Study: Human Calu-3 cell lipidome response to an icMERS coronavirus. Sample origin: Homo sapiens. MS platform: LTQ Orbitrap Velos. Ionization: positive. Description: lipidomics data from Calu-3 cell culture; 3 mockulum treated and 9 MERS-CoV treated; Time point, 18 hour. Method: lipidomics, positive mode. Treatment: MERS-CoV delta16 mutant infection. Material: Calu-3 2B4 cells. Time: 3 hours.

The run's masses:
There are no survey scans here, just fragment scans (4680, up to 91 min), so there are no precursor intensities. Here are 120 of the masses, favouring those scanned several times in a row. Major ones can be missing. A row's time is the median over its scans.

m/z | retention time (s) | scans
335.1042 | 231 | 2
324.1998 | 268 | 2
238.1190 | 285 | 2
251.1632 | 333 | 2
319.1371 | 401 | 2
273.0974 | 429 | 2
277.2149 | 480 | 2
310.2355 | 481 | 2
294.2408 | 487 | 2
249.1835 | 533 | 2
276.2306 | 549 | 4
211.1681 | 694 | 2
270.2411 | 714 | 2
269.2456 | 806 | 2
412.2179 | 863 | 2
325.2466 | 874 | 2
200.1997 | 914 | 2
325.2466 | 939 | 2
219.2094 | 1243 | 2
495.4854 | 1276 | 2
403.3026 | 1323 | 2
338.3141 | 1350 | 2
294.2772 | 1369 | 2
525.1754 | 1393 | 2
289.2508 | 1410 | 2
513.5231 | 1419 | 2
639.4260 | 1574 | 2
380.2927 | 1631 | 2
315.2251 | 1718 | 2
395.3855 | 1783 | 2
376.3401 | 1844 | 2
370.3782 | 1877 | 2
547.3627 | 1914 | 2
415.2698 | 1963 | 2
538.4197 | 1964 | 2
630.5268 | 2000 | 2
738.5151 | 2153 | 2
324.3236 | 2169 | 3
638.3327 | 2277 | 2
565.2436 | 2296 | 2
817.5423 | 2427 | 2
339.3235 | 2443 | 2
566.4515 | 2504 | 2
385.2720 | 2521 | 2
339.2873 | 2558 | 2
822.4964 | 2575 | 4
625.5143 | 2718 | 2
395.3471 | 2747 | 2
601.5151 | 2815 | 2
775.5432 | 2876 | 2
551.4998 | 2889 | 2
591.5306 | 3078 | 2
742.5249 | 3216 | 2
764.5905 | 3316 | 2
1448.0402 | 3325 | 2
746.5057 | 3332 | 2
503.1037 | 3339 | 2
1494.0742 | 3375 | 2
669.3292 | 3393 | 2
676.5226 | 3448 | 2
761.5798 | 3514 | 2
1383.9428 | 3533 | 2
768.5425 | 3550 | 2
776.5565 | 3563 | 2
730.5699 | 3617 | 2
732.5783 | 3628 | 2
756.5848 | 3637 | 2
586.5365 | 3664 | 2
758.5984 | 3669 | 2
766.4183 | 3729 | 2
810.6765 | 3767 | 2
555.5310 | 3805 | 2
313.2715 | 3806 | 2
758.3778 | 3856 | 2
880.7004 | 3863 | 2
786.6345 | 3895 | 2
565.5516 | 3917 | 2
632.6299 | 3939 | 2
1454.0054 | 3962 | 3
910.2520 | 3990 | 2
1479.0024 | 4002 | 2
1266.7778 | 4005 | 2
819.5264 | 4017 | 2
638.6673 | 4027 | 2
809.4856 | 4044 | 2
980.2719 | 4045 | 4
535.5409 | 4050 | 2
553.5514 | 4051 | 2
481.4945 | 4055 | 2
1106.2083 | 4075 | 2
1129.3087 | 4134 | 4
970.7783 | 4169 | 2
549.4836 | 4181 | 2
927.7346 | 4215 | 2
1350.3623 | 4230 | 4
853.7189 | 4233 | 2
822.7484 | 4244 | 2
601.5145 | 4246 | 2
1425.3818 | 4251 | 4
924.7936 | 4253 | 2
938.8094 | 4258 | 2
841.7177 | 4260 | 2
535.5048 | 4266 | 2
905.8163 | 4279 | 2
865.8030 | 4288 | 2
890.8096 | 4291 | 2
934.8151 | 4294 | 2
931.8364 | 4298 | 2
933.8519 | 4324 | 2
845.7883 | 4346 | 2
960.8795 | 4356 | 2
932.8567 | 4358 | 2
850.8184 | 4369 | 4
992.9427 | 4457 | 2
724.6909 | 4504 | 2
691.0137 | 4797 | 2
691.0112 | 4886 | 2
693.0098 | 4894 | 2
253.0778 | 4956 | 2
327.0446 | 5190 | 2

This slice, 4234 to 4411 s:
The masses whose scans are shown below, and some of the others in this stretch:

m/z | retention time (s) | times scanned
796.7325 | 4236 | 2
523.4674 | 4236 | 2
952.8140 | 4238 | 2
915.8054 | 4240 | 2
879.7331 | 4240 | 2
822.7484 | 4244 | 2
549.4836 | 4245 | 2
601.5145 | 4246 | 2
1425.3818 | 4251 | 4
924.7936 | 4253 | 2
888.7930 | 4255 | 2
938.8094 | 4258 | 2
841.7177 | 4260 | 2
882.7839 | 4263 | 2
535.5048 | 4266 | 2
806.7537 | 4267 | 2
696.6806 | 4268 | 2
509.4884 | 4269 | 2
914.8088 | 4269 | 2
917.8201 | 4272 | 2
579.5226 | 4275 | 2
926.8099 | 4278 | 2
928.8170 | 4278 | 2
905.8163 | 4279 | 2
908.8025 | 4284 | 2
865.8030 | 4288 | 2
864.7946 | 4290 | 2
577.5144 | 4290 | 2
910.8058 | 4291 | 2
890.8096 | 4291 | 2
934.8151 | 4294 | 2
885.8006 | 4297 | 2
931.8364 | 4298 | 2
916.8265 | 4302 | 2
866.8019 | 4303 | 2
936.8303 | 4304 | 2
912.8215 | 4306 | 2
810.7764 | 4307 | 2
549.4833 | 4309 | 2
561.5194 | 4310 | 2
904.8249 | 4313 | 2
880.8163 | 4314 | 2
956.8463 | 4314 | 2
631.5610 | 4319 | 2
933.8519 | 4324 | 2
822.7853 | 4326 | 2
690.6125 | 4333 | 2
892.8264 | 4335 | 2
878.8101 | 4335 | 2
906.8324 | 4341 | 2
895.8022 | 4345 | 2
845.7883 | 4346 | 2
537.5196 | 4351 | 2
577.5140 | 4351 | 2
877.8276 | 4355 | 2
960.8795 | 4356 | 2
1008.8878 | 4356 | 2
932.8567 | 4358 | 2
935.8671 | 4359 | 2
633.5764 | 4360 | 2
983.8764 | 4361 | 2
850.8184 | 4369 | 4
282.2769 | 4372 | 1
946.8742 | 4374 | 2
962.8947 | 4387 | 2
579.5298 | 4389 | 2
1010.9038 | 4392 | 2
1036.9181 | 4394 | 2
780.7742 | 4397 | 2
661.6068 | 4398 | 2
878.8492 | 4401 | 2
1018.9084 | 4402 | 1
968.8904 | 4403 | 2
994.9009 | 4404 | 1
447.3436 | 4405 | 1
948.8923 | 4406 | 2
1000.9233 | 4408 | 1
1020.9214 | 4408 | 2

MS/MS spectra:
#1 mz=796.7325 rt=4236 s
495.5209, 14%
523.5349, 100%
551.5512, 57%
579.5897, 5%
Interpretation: Ion formula C49H98NO6+; adduct and structure open. This scan alone may not settle the call.

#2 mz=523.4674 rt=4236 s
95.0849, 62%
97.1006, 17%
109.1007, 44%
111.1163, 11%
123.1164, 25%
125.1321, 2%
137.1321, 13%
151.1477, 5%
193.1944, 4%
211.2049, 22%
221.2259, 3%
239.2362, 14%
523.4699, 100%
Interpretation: Ion formula probably C33H63O4+.
Fragment ions:
95.0849: C7H11+
97.1006: C7H13+
109.1007: C8H13+
111.1163: C8H15+
123.1164: C9H15+
137.1321: C10H17+
151.1477: C11H19+
193.1944: C14H25+
211.2049: C14H27O+
221.2259: C16H29+
239.2362: C16H31O+
523.4699: C33H63O4+ precursor

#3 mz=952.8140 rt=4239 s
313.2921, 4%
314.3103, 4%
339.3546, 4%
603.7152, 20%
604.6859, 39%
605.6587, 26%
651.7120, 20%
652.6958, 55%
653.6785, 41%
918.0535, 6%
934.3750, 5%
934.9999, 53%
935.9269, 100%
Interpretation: Ion formula probably C61H108NO6+. What was isolated is the M+2 isotope of that ion.

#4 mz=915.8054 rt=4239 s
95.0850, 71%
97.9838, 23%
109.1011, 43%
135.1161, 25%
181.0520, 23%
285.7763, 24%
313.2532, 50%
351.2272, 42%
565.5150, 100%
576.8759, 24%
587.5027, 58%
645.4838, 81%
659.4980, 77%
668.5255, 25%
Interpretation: Ion formula probably C57H107N2O6+. Another ion of the same compound would help confirm this.
Fragment ions:
95.0850: C7H11+
109.1011: C8H13+
135.1161: C10H15+
181.0520: C12H7NO+•
313.2532: C22H33O+
351.2272: C19H31N2O4+
565.5150: C36H69O4+
587.5027: C38H67O4+

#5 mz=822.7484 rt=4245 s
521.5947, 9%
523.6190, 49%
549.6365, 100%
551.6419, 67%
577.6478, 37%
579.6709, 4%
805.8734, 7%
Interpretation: Ion formula C51H100NO6+; adduct and structure open. This scan alone may not settle the call.

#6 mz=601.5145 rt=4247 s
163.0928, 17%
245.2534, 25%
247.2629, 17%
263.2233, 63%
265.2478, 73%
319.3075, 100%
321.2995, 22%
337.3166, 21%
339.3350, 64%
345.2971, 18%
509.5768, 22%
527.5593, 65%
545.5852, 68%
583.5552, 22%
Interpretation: Ion formula probably C39H69O4+. This scan alone may not settle the call. Much of the strong signal is not assigned to this ion.

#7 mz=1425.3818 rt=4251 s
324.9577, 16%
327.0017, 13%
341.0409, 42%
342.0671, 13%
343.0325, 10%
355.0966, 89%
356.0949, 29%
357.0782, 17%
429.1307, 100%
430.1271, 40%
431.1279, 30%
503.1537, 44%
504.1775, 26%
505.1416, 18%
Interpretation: Reads as siloxane background ion. This scan alone may not settle the call.

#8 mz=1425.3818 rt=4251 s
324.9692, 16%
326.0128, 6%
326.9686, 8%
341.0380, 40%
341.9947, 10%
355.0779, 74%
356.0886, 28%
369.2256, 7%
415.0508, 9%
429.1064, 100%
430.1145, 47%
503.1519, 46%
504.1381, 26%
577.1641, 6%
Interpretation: Reads as siloxane background ion. This scan alone may not settle the call.

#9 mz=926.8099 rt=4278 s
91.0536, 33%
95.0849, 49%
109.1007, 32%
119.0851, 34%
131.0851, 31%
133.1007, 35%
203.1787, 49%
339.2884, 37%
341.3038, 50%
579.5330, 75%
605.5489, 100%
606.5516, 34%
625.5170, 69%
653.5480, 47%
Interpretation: Level 3: TG 56:5 | C59H104O6 | [M+NH4]+. Sum composition; the individual chains are not resolved.
Fragment ions:
91.0536: C7H7+
95.0849: C7H11+
109.1007: C8H13+
119.0851: C9H11+
131.0851: C10H11+
133.1007: C10H13+
203.1787: C15H23+
339.2884: C21H39O3+
341.3038: C21H41O3+
579.5330: C37H71O4+
605.5489: C39H73O4+
625.5170: C41H69O4+
653.5480: C43H73O4+

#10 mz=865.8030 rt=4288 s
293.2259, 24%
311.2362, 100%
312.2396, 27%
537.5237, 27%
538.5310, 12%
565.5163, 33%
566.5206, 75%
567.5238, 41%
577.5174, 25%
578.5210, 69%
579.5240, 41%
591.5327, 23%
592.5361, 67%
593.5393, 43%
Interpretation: Ion formula probably C54H106NO6+. What was isolated is the M+1 isotope of that ion.

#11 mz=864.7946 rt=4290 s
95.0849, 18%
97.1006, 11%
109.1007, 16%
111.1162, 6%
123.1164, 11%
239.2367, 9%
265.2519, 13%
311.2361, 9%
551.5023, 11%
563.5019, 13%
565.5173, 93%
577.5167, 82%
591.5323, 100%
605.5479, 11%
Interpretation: triacylglycerol; TG 51:1; C54H102O6; [M+NH4]+.
Fragment ions:
95.0849: C7H11+
97.1006: C7H13+
109.1007: C8H13+
111.1162: C8H15+
123.1164: C9H15+
239.2367: C16H31O+
265.2519: C18H33O+
311.2361: C22H31O+
551.5023: C35H67O4+
563.5019: C36H67O4+
565.5173: C36H69O4+
577.5167: C37H69O4+
591.5323: C38H71O4+
605.5479: C39H73O4+

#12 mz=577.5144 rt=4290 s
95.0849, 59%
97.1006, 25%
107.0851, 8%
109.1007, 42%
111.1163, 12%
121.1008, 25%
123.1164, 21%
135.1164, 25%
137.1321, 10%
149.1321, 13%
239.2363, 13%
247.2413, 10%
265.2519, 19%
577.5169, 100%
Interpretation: Ion formula C37H69O4+; adduct and structure open. Class: Glycerolipids.
Fragment ions:
95.0849: C7H11+
97.1006: C7H13+
107.0851: C8H11+
109.1007: C8H13+
111.1163: C8H15+
121.1008: C9H13+
123.1164: C9H15+
135.1164: C10H15+
137.1321: C10H17+
149.1321: C11H17+
239.2363: C16H31O+
247.2413: C18H31+
265.2519: C18H33O+
577.5169: C37H69O4+ precursor

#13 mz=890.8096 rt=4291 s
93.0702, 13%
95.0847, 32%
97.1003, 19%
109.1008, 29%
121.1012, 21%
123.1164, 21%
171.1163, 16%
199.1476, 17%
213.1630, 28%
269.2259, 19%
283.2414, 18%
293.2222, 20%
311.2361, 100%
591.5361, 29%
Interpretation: Ion C56H108NO6+, likely [M+NH4]+ of C56H104O6; structure open. Class: Glycerolipids.
Fragment ions:
93.0702: C7H9+
95.0847: C7H11+
97.1003: C7H13+
109.1008: C8H13+
121.1012: C9H13+
123.1164: C9H15+
171.1163: C13H15+
199.1476: C15H19+
213.1630: C16H21+
269.2259: C20H29+
283.2414: C21H31+
311.2361: C22H31O+

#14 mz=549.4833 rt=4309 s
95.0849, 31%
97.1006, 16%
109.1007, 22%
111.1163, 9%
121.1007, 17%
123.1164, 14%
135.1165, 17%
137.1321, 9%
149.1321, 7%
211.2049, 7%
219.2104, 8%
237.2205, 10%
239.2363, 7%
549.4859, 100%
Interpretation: Ion formula C35H65O4+; adduct and structure open. Class: Glycerolipids.
Fragment ions:
95.0849: C7H11+
97.1006: C7H13+
109.1007: C8H13+
111.1163: C8H15+
121.1007: C9H13+
123.1164: C9H15+
135.1165: C10H15+
137.1321: C10H17+
149.1321: C11H17+
211.2049: C14H27O+
219.2104: C16H27+
237.2205: C16H29O+
239.2363: C16H31O+
549.4859: C35H65O4+ precursor

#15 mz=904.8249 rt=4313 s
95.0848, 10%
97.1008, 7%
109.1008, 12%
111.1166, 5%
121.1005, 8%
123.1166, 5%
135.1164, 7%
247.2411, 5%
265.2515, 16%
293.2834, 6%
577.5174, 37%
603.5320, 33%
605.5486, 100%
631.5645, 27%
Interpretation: [M+NH4]+ of TG 54:2, C57H106O6 (rule-based lipid annotation).
Fragment ions:
95.0848: C7H11+
97.1008: C7H13+
109.1008: C8H13+
111.1166: C8H15+
121.1005: C9H13+
123.1166: C9H15+
135.1164: C10H15+
247.2411: C18H31+
265.2515: C18H33O+
293.2834: C20H37O+
577.5174: C37H69O4+
603.5320: C39H71O4+
605.5486: C39H73O4+
631.5645: C41H75O4+

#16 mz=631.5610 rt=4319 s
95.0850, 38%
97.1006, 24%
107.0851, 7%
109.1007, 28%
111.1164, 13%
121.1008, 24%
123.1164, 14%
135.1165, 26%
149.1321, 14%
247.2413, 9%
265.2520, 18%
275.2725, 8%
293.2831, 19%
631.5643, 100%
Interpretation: Ion formula probably C41H75O4+.
Fragment ions:
95.0850: C7H11+
97.1006: C7H13+
107.0851: C8H11+
109.1007: C8H13+
111.1164: C8H15+
121.1008: C9H13+
123.1164: C9H15+
135.1165: C10H15+
149.1321: C11H17+
247.2413: C18H31+
265.2520: C18H33O+
275.2725: C20H35+
293.2831: C20H37O+
631.5643: C41H75O4+ precursor

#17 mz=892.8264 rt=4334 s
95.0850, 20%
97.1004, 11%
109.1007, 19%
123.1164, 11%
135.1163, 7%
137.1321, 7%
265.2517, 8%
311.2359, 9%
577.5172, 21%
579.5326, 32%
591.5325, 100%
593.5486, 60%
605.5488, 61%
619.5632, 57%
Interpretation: Level 3: TG 53:1 | C56H106O6 | [M+NH4]+. Sum composition; the individual chains are not resolved.
Fragment ions:
95.0850: C7H11+
97.1004: C7H13+
109.1007: C8H13+
123.1164: C9H15+
135.1163: C10H15+
137.1321: C10H17+
265.2517: C18H33O+
311.2359: C22H31O+
577.5172: C37H69O4+
579.5326: C37H71O4+
591.5325: C38H71O4+
593.5486: C38H73O4+
605.5488: C39H73O4+
619.5632: C40H75O4+

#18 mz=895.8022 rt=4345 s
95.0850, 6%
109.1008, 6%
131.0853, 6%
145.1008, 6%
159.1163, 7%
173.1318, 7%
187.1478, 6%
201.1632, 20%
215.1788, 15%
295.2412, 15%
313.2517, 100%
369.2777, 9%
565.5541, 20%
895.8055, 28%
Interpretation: Ion C59H107O5+, likely [M+H]+ of C59H106O5; structure open. Class: Glycerolipids.
Fragment ions:
95.0850: C7H11+
109.1008: C8H13+
131.0853: C10H11+
145.1008: C11H13+
159.1163: C12H15+
173.1318: C13H17+
187.1478: C14H19+
201.1632: C15H21+
215.1788: C16H23+
295.2412: C22H31+
313.2517: C22H33O+
369.2777: C25H37O2+
565.5541: C37H73O3+
895.8055: C59H107O5+ precursor

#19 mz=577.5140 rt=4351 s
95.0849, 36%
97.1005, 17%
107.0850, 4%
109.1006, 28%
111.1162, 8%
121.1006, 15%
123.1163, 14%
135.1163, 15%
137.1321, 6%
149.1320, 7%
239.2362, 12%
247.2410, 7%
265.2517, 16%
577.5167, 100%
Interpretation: Ion formula C37H69O4+; adduct and structure open. Class: Glycerolipids.
Fragment ions:
95.0849: C7H11+
97.1005: C7H13+
107.0850: C8H11+
109.1006: C8H13+
111.1162: C8H15+
121.1006: C9H13+
123.1163: C9H15+
135.1163: C10H15+
137.1321: C10H17+
149.1320: C11H17+
239.2362: C16H31O+
247.2410: C18H31+
265.2517: C18H33O+
577.5167: C37H69O4+ precursor

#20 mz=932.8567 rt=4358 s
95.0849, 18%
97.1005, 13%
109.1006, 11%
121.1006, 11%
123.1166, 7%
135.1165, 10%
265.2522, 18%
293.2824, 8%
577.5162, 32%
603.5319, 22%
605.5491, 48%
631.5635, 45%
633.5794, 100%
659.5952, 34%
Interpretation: Lipid: TG 56:2 (C59H110O6, [M+NH4]+). Sum composition; the individual chains are not resolved.
Fragment ions:
95.0849: C7H11+
97.1005: C7H13+
109.1006: C8H13+
121.1006: C9H13+
123.1166: C9H15+
135.1165: C10H15+
265.2522: C18H33O+
293.2824: C20H37O+
577.5162: C37H69O4+
603.5319: C39H71O4+
605.5491: C39H73O4+
631.5635: C41H75O4+
633.5794: C41H77O4+
659.5952: C43H79O4+

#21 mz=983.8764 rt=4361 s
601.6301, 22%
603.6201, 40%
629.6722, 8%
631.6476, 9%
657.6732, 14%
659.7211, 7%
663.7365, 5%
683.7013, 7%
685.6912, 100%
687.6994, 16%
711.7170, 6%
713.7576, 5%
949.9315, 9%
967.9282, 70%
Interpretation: Ion formula probably C63H116NO6+. What was isolated is the M+1 isotope of that ion.

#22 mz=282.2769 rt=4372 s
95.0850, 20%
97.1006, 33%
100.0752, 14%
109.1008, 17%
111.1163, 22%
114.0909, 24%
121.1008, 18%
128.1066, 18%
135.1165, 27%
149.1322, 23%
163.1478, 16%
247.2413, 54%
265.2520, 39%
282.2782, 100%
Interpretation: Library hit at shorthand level: FA 18:1 amide | C18H35NO | [M+H]+. (fatty acid amide).
Fragment ions:
95.0850: C7H11+
97.1006: C7H13+
100.0752: C5H10NO+
109.1008: C8H13+
111.1163: C8H15+
114.0909: C6H12NO+
121.1008: C9H13+
128.1066: C7H14NO+
135.1165: C10H15+
149.1322: C11H17+
247.2413: C18H31+ (H2O + NH3 lost)
265.2520: C18H33O+ (NH3 lost)
282.2782: C18H36NO+ precursor

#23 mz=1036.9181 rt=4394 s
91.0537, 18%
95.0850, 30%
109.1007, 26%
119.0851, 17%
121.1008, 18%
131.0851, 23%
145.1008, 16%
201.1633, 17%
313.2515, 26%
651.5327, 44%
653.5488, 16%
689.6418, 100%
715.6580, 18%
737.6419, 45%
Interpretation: Ion formula probably C67H122NO6+.
Fragment ions:
91.0537: C7H7+
95.0850: C7H11+
109.1007: C8H13+
119.0851: C9H11+
121.1008: C9H13+
131.0851: C10H11+
145.1008: C11H13+
201.1633: C15H21+
313.2515: C22H33O+
651.5327: C43H71O4+
653.5488: C43H73O4+
689.6418: C45H85O4+
715.6580: C47H87O4+
737.6419: C49H85O4+

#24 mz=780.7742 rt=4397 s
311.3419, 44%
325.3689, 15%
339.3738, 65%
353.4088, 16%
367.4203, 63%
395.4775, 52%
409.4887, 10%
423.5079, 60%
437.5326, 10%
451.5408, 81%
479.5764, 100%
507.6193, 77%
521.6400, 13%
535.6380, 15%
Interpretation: Ion formula probably C50H102NO4+. This scan alone may not settle the call.

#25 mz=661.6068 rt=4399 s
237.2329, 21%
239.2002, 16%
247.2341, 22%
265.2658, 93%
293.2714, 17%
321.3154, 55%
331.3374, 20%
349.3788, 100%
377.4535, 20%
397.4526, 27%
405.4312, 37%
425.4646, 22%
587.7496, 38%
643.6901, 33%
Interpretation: Not annotated.

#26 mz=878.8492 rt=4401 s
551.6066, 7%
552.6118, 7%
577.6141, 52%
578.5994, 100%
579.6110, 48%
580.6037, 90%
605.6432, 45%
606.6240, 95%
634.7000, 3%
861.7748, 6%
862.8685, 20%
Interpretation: Ion formula probably C56H112NO5+. This scan alone may not settle the call.
Fragment ions:
580.6037: C38H78NO2+

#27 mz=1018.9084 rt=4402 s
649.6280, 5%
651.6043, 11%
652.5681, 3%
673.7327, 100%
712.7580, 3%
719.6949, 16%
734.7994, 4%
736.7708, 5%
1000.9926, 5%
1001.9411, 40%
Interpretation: Ion formula probably C67H120NO5+. This scan alone may not settle the call.

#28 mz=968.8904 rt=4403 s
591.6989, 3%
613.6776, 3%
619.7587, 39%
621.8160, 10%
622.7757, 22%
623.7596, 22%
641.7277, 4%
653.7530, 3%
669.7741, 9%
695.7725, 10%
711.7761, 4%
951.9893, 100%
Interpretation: Ion formula probably C63H118NO5+. This scan alone may not settle the call.

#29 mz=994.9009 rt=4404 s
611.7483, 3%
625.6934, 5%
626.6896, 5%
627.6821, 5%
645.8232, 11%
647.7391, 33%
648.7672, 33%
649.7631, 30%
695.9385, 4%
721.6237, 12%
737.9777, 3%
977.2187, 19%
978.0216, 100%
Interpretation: Ion formula probably C65H118NO5+. What was isolated is the M+2 isotope of that ion.

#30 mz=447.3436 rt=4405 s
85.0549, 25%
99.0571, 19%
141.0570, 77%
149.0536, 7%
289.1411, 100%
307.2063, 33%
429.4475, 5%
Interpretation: Ion formula probably C28H47O4+. This scan alone may not settle the call. Much of the strong signal is not assigned to this ion.

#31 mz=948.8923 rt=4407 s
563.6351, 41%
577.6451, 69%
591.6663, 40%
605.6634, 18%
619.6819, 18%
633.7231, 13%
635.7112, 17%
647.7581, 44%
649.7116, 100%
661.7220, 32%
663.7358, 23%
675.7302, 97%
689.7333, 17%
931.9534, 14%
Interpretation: Ion formula C60H118NO6+; adduct and structure open. This scan alone may not settle the call.

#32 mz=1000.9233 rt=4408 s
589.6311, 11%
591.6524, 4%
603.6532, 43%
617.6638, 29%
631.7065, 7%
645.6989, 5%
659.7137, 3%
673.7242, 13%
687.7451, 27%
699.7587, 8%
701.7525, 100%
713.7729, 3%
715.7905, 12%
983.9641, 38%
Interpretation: Ion formula probably C64H122NO6+. This scan alone may not settle the call.

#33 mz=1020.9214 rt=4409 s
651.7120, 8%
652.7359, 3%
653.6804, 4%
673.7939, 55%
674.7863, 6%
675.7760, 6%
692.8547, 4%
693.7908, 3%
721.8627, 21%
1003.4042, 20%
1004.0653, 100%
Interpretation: Ion formula probably C67H122NO5+. This scan alone may not settle the call.

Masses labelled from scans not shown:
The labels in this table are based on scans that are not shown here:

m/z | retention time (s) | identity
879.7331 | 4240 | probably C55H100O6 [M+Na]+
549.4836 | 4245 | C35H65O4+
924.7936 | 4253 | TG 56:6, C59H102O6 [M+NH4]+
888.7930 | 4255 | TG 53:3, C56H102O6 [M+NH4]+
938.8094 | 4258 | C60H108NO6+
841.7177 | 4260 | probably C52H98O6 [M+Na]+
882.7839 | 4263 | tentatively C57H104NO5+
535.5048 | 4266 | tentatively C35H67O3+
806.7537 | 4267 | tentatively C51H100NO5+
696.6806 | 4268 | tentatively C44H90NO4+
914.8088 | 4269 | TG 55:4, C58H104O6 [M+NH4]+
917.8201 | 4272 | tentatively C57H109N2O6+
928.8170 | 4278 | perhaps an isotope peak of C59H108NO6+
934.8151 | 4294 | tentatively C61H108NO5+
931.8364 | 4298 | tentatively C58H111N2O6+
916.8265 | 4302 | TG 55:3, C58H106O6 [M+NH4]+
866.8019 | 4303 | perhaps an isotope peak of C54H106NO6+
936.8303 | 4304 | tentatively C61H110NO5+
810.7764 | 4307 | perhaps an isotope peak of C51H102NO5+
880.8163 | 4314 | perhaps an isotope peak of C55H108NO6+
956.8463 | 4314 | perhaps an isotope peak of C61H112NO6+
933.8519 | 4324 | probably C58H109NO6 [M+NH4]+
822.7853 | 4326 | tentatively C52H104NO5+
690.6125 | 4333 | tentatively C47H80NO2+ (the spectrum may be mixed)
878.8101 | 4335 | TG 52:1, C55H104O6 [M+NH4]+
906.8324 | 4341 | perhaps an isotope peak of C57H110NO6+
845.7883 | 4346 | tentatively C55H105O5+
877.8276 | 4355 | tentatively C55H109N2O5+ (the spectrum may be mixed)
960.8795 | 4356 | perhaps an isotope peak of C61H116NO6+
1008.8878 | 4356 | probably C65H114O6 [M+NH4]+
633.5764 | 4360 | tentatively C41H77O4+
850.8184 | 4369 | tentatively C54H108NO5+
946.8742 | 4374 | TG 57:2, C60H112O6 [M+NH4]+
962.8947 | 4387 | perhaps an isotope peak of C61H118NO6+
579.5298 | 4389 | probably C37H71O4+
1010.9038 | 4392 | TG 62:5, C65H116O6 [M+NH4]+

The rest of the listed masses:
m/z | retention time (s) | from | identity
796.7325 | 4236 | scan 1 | probably C49H98NO6+
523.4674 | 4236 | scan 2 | tentatively C33H63O4+
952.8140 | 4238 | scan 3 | perhaps an isotope peak of C61H108NO6+
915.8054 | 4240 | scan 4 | tentatively C57H107N2O6+
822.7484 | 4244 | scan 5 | probably C51H100NO6+
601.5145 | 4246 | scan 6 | tentatively C39H69O4+ (the spectrum may be mixed)
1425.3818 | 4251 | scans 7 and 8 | probably a siloxane background ion
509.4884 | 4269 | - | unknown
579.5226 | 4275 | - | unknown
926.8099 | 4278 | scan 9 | TG 56:5, C59H104O6 [M+NH4]+
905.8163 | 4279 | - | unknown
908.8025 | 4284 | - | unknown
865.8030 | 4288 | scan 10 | perhaps an isotope peak of C54H106NO6+
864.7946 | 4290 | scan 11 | TG 51:1, C54H102O6 [M+NH4]+
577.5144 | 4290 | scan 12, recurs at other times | C37H69O4+ (perhaps background, or a peak's tail)
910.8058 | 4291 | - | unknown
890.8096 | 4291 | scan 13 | probably C56H104O6 [M+NH4]+
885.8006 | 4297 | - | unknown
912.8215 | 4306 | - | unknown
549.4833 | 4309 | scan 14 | C35H65O4+
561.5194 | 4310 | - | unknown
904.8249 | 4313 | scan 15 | TG 54:2, C57H106O6 [M+NH4]+
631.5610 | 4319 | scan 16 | tentatively C41H75O4+
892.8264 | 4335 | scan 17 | TG 53:1, C56H106O6 [M+NH4]+
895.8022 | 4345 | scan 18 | probably C59H106O5 [M+H]+
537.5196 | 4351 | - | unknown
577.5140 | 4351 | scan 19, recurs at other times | C37H69O4+ (perhaps background, or a peak's tail)
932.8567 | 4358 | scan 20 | TG 56:2, C59H110O6 [M+NH4]+
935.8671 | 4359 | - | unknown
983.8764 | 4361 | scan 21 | perhaps an isotope peak of C63H116NO6+
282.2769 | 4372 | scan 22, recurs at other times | putatively FA 18:1 amide, C18H35NO [M+H]+, usually a lab contaminant (perhaps background, or a peak's tail)
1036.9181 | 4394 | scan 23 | tentatively C67H122NO6+
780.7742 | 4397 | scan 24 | tentatively C50H102NO4+
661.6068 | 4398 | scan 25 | unknown
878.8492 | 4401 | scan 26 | tentatively C56H112NO5+
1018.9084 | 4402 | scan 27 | tentatively C67H120NO5+
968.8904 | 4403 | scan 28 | tentatively C63H118NO5+
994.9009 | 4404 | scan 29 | perhaps an isotope peak of C65H118NO5+
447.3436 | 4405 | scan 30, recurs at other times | tentatively C28H47O4+ (the spectrum may be mixed) (perhaps background, or a peak's tail)
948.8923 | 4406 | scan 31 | probably C60H118NO6+
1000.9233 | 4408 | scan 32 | tentatively C64H122NO6+
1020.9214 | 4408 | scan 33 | tentatively C67H122NO5+